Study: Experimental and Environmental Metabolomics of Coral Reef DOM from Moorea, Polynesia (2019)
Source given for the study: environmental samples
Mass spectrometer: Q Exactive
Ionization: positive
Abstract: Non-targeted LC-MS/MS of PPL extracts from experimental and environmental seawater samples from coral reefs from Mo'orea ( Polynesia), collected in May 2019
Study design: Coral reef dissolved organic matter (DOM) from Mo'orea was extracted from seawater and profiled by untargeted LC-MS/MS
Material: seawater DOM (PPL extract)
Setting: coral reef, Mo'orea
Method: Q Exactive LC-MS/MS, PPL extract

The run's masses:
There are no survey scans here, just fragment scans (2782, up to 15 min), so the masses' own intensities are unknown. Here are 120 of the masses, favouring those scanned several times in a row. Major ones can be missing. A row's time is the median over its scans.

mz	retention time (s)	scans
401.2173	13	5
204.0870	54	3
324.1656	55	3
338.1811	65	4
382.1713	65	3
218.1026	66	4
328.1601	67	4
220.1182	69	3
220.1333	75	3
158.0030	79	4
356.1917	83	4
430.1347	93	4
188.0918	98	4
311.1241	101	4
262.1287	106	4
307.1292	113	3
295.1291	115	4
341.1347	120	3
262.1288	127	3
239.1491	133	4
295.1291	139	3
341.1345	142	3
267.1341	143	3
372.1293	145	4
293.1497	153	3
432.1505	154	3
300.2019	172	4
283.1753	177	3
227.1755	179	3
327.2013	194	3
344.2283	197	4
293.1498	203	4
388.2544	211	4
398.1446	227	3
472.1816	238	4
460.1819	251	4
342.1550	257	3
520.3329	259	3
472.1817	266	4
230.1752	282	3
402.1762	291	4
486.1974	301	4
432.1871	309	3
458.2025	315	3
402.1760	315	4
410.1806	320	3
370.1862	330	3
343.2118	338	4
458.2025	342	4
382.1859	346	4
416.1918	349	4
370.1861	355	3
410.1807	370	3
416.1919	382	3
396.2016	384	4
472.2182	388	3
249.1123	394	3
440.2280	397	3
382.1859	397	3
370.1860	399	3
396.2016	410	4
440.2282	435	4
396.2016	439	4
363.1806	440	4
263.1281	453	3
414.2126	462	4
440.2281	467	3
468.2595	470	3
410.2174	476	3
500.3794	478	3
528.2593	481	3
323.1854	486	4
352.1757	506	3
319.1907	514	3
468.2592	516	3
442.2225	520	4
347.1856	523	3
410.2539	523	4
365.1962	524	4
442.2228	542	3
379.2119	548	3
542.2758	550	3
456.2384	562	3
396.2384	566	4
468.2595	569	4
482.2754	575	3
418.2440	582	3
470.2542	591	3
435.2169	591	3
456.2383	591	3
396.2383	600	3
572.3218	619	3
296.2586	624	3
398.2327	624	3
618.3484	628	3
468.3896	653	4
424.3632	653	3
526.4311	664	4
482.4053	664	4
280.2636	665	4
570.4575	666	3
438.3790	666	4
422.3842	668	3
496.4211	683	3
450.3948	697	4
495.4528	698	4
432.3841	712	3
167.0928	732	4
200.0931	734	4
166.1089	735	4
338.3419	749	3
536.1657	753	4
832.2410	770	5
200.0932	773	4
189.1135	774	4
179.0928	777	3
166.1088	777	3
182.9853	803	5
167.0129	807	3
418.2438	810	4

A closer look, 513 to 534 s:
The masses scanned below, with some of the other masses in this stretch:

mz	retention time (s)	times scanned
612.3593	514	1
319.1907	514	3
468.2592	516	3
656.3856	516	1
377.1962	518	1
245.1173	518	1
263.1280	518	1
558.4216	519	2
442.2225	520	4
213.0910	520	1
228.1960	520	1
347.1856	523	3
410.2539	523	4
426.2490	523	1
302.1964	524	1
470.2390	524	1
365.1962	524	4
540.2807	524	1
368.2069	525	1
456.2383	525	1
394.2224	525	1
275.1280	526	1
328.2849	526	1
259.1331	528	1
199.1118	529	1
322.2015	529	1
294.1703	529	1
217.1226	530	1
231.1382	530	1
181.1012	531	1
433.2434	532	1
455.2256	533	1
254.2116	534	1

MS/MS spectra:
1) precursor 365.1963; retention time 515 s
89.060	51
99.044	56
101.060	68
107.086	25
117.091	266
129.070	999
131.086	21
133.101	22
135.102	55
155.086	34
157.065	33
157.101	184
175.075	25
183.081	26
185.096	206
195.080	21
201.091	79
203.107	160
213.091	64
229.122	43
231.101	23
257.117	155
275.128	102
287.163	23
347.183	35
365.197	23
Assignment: Likely formula C20H28O6 ([M+H]+, ion C20H29O6+). Confidence 0.89.
Peaks:
m/z 365.197 C20H29O6+ precursor
m/z 275.128 C16H19O4+ loss of C4H10O2
m/z 229.122 C15H17O2+ loss of C5H12O4
m/z 203.107 C13H15O2+ loss of C7H14O4
m/z 201.091 C13H13O2+ loss of C7H16O4
m/z 185.096 C13H13O+ loss of C7H16O5
m/z 157.101 C12H13+
m/z 135.102 C6H15O3+
m/z 129.070 C10H9+
m/z 117.091 C6H13O2+
m/z 101.060 C5H9O2+
m/z 99.044 C5H7O2+
m/z 89.060 C4H9O2+

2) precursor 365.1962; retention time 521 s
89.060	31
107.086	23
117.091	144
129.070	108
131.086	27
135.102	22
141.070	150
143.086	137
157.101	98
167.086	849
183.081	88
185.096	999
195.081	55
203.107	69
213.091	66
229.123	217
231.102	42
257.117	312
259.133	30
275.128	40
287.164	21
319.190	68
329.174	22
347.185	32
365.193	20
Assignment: Likely formula C20H28O6 ([M+H]+, ion C20H29O6+). Confidence 0.87.
Peaks:
m/z 365.193 C20H29O6+ precursor
m/z 319.190 C19H27O4+ loss of CH2O2
m/z 231.102 C14H15O3+ loss of C6H14O3
m/z 229.123 C15H17O2+ loss of C5H12O4
m/z 203.107 C13H15O2+ loss of C7H14O4
m/z 195.081 C14H11O+
m/z 185.096 C13H13O+ loss of C7H16O5
m/z 183.081 C13H11O+
m/z 167.086 C13H11+
m/z 157.101 C12H13+
m/z 143.086 C11H11+
m/z 141.070 C11H9+
m/z 129.070 C10H9+
m/z 117.091 C6H13O2+

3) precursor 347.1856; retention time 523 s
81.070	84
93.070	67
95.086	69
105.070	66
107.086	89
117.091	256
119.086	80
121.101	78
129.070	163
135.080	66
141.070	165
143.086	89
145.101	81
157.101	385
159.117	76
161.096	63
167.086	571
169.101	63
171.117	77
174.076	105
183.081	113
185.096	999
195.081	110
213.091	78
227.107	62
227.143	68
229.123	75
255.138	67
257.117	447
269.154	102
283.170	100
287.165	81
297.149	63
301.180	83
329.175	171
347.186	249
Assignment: Comes out with scan 1, and the two masses fit one molecule, C20H28O6, as [M+H]+ there and [M+H-H2O]+ here. So this ion is probably C20H27O5+.
Peaks:
m/z 347.186 C20H27O5+ precursor
m/z 329.175 C20H25O4+ loss of H2O
m/z 301.180 C19H25O3+ loss of CH2O2
m/z 297.149 C19H21O3+
m/z 287.165 C18H23O3+ loss of C2H4O2
m/z 283.170 C19H23O2+ loss of CH2O2 + H2O
m/z 269.154 C18H21O2+ loss of C2H6O3
m/z 257.117 C16H17O3+ loss of C4H10O2
m/z 255.138 C17H19O2+ loss of C3H8O3
m/z 229.123 C15H17O2+ loss of C5H10O3
m/z 227.143 C16H19O+ loss of C4H8O4
m/z 227.107 C15H15O2+ loss of C5H12O3
m/z 213.091 C14H13O2+ loss of C6H14O3
m/z 185.096 C13H13O+ loss of C7H14O4
m/z 183.081 C13H11O+ loss of C7H16O4
m/z 171.117 C13H15+ loss of C7H12O5
m/z 169.101 C13H13+ loss of C7H14O5
m/z 167.086 C13H11+ loss of C7H16O5
m/z 161.096 C11H13O+ loss of C9H14O4
m/z 159.117 C12H15+ loss of C8H12O5
m/z 157.101 C12H13+ loss of C8H14O5
m/z 145.101 C11H13+
m/z 143.086 C11H11+
m/z 141.070 C11H9+
m/z 135.080 C9H11O+
m/z 129.070 C10H9+
m/z 121.101 C9H13+
m/z 119.086 C9H11+
m/z 117.091 C6H13O2+
m/z 107.086 C8H11+
m/z 105.070 C8H9+
m/z 95.086 C7H11+
m/z 93.070 C7H9+
m/z 81.070 C6H9+

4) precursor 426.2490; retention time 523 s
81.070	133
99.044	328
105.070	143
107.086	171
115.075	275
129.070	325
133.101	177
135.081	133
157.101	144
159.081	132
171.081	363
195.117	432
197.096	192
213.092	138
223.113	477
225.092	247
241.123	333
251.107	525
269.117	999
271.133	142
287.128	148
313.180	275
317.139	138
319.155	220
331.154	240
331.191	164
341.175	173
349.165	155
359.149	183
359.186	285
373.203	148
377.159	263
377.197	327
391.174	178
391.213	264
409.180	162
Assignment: Best ion formula, uncertain: C22H36NO7+. Confidence 0.72.
Peaks:
m/z 391.213 C22H31O6+ loss of H2O + NH3
m/z 377.197 C21H29O6+
m/z 359.186 C21H27O5+
m/z 349.165 C19H25O6+
m/z 341.175 C21H25O4+
m/z 331.191 C20H27O4+
m/z 331.154 C19H23O5+
m/z 313.180 C20H25O3+
m/z 225.092 C15H13O2+
m/z 223.113 C16H15O+
m/z 213.092 C14H13O2+
m/z 197.096 C14H13O+
m/z 195.117 C15H15+
m/z 171.081 C12H11O+
m/z 159.081 C11H11O+
m/z 157.101 C12H13+
m/z 135.081 C9H11O+
m/z 133.101 C10H13+
m/z 129.070 C10H9+
m/z 115.075 C6H11O2+
m/z 107.086 C8H11+
m/z 105.070 C8H9+
m/z 99.044 C5H7O2+
m/z 81.070 C6H9+

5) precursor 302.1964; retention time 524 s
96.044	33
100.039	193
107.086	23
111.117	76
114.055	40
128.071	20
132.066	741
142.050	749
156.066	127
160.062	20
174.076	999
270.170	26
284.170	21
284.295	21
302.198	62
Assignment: The ion is C15H28NO5+. Confidence 0.99.
Peaks:
m/z 302.198 C15H28NO5+ precursor
m/z 174.076 C7H12NO4+ loss of C8H16O
m/z 156.066 C7H10NO3+ loss of C8H18O2
m/z 142.050 C6H8NO3+ loss of C9H20O2
m/z 132.066 C5H10NO3+ loss of C10H18O2
m/z 114.055 C5H8NO2+ loss of C10H20O3
m/z 111.117 C8H15+ loss of C7H13NO5
m/z 100.039 C4H6NO2+

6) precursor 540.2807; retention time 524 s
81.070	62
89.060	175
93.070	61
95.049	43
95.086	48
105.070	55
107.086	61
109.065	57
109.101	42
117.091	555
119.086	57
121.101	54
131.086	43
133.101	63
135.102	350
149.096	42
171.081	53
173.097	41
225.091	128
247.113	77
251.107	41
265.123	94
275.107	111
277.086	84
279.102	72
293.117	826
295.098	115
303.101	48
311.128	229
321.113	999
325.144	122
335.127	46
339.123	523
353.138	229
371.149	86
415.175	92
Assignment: Low-mass fragments fit 135.102 C6H15O3+, 133.101 C10H13+, 121.101 C9H13+, 119.086 C9H11+, 117.091 C6H13O2+, 109.065 C7H9O+, 107.086 C8H11+, 105.070 C8H9+, 93.070 C7H9+, 89.060 C4H9O2+, 81.070 C6H9+. Commonly read as 89.060 (polyethylene glycol unit), though other structures fit.

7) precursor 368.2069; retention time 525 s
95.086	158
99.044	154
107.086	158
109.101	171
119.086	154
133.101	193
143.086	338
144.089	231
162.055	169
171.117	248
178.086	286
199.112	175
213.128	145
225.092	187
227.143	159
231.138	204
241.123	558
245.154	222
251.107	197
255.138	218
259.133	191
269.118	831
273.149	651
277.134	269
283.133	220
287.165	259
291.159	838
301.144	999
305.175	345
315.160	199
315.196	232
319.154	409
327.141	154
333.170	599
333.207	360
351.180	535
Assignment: The ion is C19H30NO6+. Confidence 1.00.
Peaks:
m/z 351.180 C19H27O6+ loss of NH3
m/z 333.170 C19H25O5+ loss of H2O + NH3
m/z 319.154 C18H23O5+
m/z 315.160 C19H23O4+ loss of 2 H2O + NH3
m/z 305.175 C18H25O4+ loss of CH5NO2
m/z 301.144 C18H21O4+
m/z 291.159 C17H23O4+ loss of C2H7NO2
m/z 287.165 C18H23O3+
m/z 283.133 C18H19O3+
m/z 273.149 C17H21O3+
m/z 269.118 C17H17O3+
m/z 259.133 C16H19O3+
m/z 255.138 C17H19O2+
m/z 251.107 C17H15O2+
m/z 245.154 C16H21O2+ loss of C3H9NO4
m/z 241.123 C16H17O2+
m/z 231.138 C15H19O2+ loss of C4H11NO4
m/z 227.143 C16H19O+
m/z 199.112 C14H15O+
m/z 178.086 C10H12NO2+ loss of C9H18O4
m/z 171.117 C13H15+ loss of C6H15NO6
m/z 162.055 C9H8NO2+
m/z 143.086 C11H11+
m/z 133.101 C10H13+
m/z 119.086 C9H11+
m/z 109.101 C8H13+
m/z 107.086 C8H11+
m/z 99.044 C5H7O2+
m/z 95.086 C7H11+

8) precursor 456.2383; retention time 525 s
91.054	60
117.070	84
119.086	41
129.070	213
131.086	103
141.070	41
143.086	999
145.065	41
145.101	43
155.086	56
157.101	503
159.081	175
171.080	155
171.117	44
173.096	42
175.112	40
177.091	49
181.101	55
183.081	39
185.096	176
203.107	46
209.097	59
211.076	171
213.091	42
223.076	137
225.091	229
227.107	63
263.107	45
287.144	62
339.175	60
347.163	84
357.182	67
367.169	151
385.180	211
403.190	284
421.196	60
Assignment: Likely formula C26H30O6 ([M+NH4]+, ion C26H34NO6+). Confidence 0.98.
Peaks:
m/z 403.190 C26H27O4+ loss of 2 H2O + NH3
m/z 385.180 C26H25O3+
m/z 367.169 C26H23O2+
m/z 339.175 C25H23O+
m/z 263.107 C18H15O2+ loss of C8H19NO4
m/z 227.107 C15H15O2+
m/z 225.091 C15H13O2+
m/z 223.076 C15H11O2+
m/z 213.091 C14H13O2+
m/z 211.076 C14H11O2+
m/z 209.097 C15H13O+
m/z 203.107 C13H15O2+
m/z 185.096 C13H13O+
m/z 181.101 C14H13+
m/z 177.091 C11H13O2+
m/z 173.096 C12H13O+
m/z 171.117 C13H15+
m/z 171.080 C12H11O+
m/z 159.081 C11H11O+
m/z 157.101 C12H13+
m/z 155.086 C12H11+
m/z 145.101 C11H13+
m/z 145.065 C10H9O+
m/z 143.086 C11H11+
m/z 141.070 C11H9+
m/z 131.086 C10H11+
m/z 129.070 C10H9+
m/z 119.086 C9H11+
m/z 117.070 C9H9+
m/z 91.054 C7H7+

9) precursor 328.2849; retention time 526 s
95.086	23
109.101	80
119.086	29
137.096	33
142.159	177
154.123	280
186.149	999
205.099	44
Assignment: Best ion formula, uncertain: C19H38NO3+. Confidence 0.88.
Peaks:
m/z 186.149 C10H20NO2+ loss of C9H18O
m/z 154.123 C9H16NO+ loss of C10H22O2
m/z 142.159 C9H20N+ loss of C10H18O3
m/z 109.101 C8H13+

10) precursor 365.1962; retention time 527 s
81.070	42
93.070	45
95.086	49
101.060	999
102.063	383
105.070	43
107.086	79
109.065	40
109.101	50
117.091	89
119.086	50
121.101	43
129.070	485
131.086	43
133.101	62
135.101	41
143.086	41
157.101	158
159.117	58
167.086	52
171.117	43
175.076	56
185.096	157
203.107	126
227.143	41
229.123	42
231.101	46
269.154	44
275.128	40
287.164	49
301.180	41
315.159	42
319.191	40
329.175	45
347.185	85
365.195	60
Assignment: Likely formula C20H28O6 ([M+H]+, ion C20H29O6+). Confidence 0.92.
Peaks:
m/z 365.195 C20H29O6+ precursor
m/z 347.185 C20H27O5+ loss of H2O
m/z 329.175 C20H25O4+ loss of 2 H2O
m/z 319.191 C19H27O4+ loss of CH2O2
m/z 315.159 C19H23O4+
m/z 301.180 C19H25O3+ loss of CH2O2 + H2O
m/z 287.164 C18H23O3+ loss of C2H6O3
m/z 269.154 C18H21O2+
m/z 231.101 C14H15O3+ loss of C6H14O3
m/z 229.123 C15H17O2+ loss of C5H12O4
m/z 227.143 C16H19O+ loss of C4H10O5
m/z 203.107 C13H15O2+ loss of C7H14O4
m/z 185.096 C13H13O+ loss of C7H16O5
m/z 175.076 C11H11O2+ loss of C9H18O4
m/z 171.117 C13H15+ loss of C7H14O6
m/z 167.086 C13H11+
m/z 159.117 C12H15+
m/z 157.101 C12H13+
m/z 143.086 C11H11+
m/z 135.101 C6H15O3+
m/z 133.101 C10H13+
m/z 131.086 C10H11+
m/z 129.070 C10H9+
m/z 121.101 C9H13+
m/z 119.086 C9H11+
m/z 117.091 C6H13O2+
m/z 109.101 C8H13+
m/z 107.086 C8H11+
m/z 105.070 C8H9+
m/z 101.060 C5H9O2+
m/z 95.086 C7H11+
m/z 93.070 C7H9+
m/z 81.070 C6H9+

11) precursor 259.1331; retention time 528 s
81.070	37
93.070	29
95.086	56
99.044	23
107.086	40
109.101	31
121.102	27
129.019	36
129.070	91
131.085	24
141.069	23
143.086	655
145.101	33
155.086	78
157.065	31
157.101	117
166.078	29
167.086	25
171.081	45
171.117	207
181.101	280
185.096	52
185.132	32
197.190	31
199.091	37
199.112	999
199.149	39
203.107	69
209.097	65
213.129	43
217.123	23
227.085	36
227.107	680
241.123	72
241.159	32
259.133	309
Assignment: The ion is C16H19O3+. Confidence 1.00.
Peaks:
m/z 259.133 C16H19O3+ precursor
m/z 241.123 C16H17O2+ loss of H2O
m/z 227.107 C15H15O2+ loss of CH4O
m/z 209.097 C15H13O+
m/z 203.107 C13H15O2+ loss of C3H4O
m/z 199.112 C14H15O+ loss of C2H4O2
m/z 185.096 C13H13O+ loss of C3H6O2
m/z 181.101 C14H13+ loss of C2H6O3
m/z 171.117 C13H15+ loss of C3H4O3
m/z 171.081 C12H11O+ loss of C4H8O2
m/z 157.101 C12H13+ loss of C4H6O3
m/z 155.086 C12H11+ loss of C4H8O3
m/z 143.086 C11H11+ loss of C5H8O3
m/z 129.070 C10H9+ loss of C6H10O3
m/z 107.086 C8H11+ loss of C8H8O3
m/z 95.086 C7H11+ loss of C9H8O3

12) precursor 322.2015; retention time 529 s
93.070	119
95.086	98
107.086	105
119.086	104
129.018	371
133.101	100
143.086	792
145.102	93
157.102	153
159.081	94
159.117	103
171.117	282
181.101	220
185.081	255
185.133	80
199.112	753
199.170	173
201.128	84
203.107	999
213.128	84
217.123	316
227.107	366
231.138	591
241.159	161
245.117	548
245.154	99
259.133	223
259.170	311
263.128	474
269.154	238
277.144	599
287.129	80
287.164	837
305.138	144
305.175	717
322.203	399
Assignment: Likely formula C18H24O4 ([M+NH4]+, ion C18H28NO4+). Confidence 0.97.
Peaks:
m/z 322.203 C18H28NO4+ precursor
m/z 305.175 C18H25O4+ loss of NH3
m/z 287.164 C18H23O3+ loss of H2O + NH3
m/z 277.144 C16H21O4+ loss of C2H7N
m/z 269.154 C18H21O2+ loss of 2 H2O + NH3
m/z 263.128 C15H19O4+ loss of C3H9N
m/z 259.170 C17H23O2+ loss of CH5NO2
m/z 259.133 C16H19O3+
m/z 245.154 C16H21O2+ loss of C2H7NO2
m/z 245.117 C15H17O3+
m/z 241.159 C17H21O+
m/z 231.138 C15H19O2+ loss of C3H9NO2
m/z 227.107 C15H15O2+
m/z 217.123 C14H17O2+ loss of C4H11NO2
m/z 213.128 C15H17O+
m/z 203.107 C13H15O2+ loss of C5H13NO2
m/z 201.128 C14H17O+ loss of C4H11NO3
m/z 199.170 C12H23O2+ loss of C6H5NO2
m/z 185.133 C14H17+ loss of C4H11NO4
m/z 185.081 C9H13O4+ loss of C9H15N
m/z 171.117 C13H15+ loss of C5H13NO4
m/z 159.117 C12H15+ loss of C6H13NO4
m/z 159.081 C11H11O+ loss of C7H17NO3
m/z 157.102 C12H13+ loss of C6H15NO4
m/z 145.102 C11H13+ loss of C7H15NO4
m/z 143.086 C11H11+ loss of C7H17NO4
m/z 133.101 C10H13+ loss of C8H15NO4
m/z 129.018 C5H5O4+ loss of C13H23N
m/z 119.086 C9H11+
m/z 107.086 C8H11+
m/z 95.086 C7H11+
m/z 93.070 C7H9+

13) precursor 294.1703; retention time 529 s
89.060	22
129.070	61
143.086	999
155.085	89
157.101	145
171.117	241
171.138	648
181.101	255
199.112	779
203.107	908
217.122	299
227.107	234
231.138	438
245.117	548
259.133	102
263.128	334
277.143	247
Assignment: The ion is C16H24NO4+. Confidence 1.00. Likely class: Prenol lipids.
Peaks:
m/z 277.143 C16H21O4+ loss of NH3
m/z 263.128 C15H19O4+ loss of CH5N
m/z 259.133 C16H19O3+ loss of H2O + NH3
m/z 245.117 C15H17O3+
m/z 231.138 C15H19O2+ loss of CH5NO2
m/z 227.107 C15H15O2+
m/z 217.122 C14H17O2+ loss of C2H7NO2
m/z 203.107 C13H15O2+ loss of C3H9NO2
m/z 199.112 C14H15O+
m/z 181.101 C14H13+
m/z 171.138 C10H19O2+ loss of C6H5NO2
m/z 171.117 C13H15+ loss of C3H9NO4
m/z 157.101 C12H13+ loss of C4H11NO4
m/z 155.085 C12H11+
m/z 143.086 C11H11+ loss of C5H13NO4
m/z 129.070 C10H9+ loss of C6H15NO4

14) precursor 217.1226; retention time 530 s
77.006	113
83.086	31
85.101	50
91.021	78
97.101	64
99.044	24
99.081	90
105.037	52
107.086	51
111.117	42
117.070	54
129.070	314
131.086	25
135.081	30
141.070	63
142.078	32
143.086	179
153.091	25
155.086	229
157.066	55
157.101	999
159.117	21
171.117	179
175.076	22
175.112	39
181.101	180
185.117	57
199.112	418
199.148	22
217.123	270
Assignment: The ion is C14H17O2+. A better scan would help confirm this. Confidence 0.98.
Peaks:
m/z 217.123 C14H17O2+ precursor
m/z 199.112 C14H15O+ loss of H2O
m/z 181.101 C14H13+ loss of 2 H2O
m/z 171.117 C13H15+ loss of CH2O2
m/z 157.101 C12H13+ loss of C2H4O2
m/z 157.066 C11H9O+ loss of C3H8O
m/z 155.086 C12H11+ loss of C2H6O2
m/z 143.086 C11H11+ loss of C3H6O2
m/z 141.070 C11H9+ loss of C3H8O2
m/z 129.070 C10H9+ loss of C4H8O2
m/z 117.070 C9H9+ loss of C5H8O2
m/z 107.086 C8H11+ loss of C6H6O2
m/z 99.081 C6H11O+ loss of C8H6O
m/z 97.101 C7H13+ loss of C7H4O2
m/z 85.101 C6H13+ loss of C8H4O2

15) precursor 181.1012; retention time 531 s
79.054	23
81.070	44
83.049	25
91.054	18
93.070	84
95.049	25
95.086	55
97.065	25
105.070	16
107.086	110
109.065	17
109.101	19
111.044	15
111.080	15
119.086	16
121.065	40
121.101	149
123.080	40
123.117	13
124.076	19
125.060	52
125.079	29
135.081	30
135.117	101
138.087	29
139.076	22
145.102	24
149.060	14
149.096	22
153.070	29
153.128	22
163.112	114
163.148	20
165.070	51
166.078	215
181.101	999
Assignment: Best ion formula, uncertain: C14H13+.

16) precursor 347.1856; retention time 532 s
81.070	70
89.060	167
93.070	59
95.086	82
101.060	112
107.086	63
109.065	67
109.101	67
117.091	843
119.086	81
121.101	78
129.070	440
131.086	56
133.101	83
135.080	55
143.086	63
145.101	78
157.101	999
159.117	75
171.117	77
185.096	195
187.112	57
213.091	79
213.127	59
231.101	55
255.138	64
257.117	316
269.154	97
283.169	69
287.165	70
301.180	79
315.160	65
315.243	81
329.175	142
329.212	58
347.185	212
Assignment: This mass peaks at the same time as that of scan 1, and the two masses fit one molecule, C20H28O6, as [M+H]+ there and [M+H-H2O]+ here. That would make the ion C20H27O5+.
Peaks:
m/z 347.185 C20H27O5+ precursor
m/z 329.175 C20H25O4+ loss of H2O
m/z 315.160 C19H23O4+ loss of CH4O
m/z 301.180 C19H25O3+ loss of CH2O2
m/z 287.165 C18H23O3+ loss of C2H4O2
m/z 283.169 C19H23O2+ loss of CH2O2 + H2O
m/z 269.154 C18H21O2+ loss of C2H6O3
m/z 257.117 C16H17O3+ loss of C4H10O2
m/z 255.138 C17H19O2+ loss of C3H8O3
m/z 231.101 C14H15O3+ loss of C6H12O2
m/z 213.127 C15H17O+ loss of C5H10O4
m/z 213.091 C14H13O2+ loss of C6H14O3
m/z 187.112 C13H15O+ loss of C7H12O4
m/z 185.096 C13H13O+ loss of C7H14O4
m/z 171.117 C13H15+ loss of C7H12O5
m/z 159.117 C12H15+ loss of C8H12O5
m/z 157.101 C12H13+ loss of C8H14O5
m/z 145.101 C11H13+
m/z 143.086 C11H11+
m/z 135.080 C9H11O+
m/z 133.101 C10H13+
m/z 131.086 C10H11+
m/z 129.070 C10H9+
m/z 121.101 C9H13+
m/z 119.086 C9H11+
m/z 117.091 C6H13O2+
m/z 109.101 C8H13+
m/z 109.065 C7H9O+
m/z 107.086 C8H11+
m/z 101.060 C5H9O2+
m/z 95.086 C7H11+
m/z 93.070 C7H9+
m/z 81.070 C6H9+

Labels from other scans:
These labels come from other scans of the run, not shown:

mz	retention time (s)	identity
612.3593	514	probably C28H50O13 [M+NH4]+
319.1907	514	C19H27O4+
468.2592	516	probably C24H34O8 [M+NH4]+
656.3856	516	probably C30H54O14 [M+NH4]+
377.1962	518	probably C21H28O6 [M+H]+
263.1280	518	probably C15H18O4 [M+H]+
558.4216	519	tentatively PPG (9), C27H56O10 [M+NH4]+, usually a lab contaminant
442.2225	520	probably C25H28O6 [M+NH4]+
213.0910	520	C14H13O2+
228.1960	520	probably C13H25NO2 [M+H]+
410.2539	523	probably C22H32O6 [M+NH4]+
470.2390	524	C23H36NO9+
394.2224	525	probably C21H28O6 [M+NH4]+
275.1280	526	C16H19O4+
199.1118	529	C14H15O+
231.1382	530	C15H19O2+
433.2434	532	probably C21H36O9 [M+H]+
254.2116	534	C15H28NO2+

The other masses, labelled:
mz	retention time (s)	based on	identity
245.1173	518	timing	probably [M+H-H2O]+ of the molecule that gives 263.1280 (C15H18O4)
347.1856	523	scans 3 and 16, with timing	probably [M+H-H2O]+ of the molecule that gives 365.1962 (C20H28O6)
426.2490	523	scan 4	tentatively C22H36NO7+
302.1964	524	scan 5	C15H28NO5+
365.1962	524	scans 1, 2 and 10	probably C20H28O6 [M+H]+
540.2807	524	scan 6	unknown
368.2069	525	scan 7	C19H30NO6+
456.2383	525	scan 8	probably C26H30O6 [M+NH4]+
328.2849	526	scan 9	tentatively C19H38NO3+
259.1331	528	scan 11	C16H19O3+
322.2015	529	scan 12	probably C18H24O4 [M+NH4]+
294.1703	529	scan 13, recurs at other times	C16H24NO4+ (perhaps background, or a peak's tail)
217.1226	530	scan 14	probably C14H17O2+
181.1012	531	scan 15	tentatively C14H13+
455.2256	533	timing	probably [M+Na]+ of the molecule that gives 433.2434 (C21H36O9)

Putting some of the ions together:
- At 518 s, 2 masses probably come from one molecule, C15H18O4: 263.1280 [M+H]+ and 245.1173 [M+H-H2O]+.
- At 524 s, 2 masses probably come from one molecule, C20H28O6: 365.1962 [M+H]+ and 347.1856 [M+H-H2O]+.
- At 532 s, 2 masses probably come from one molecule, C21H36O9: 433.2434 [M+H]+ and 455.2256 [M+Na]+.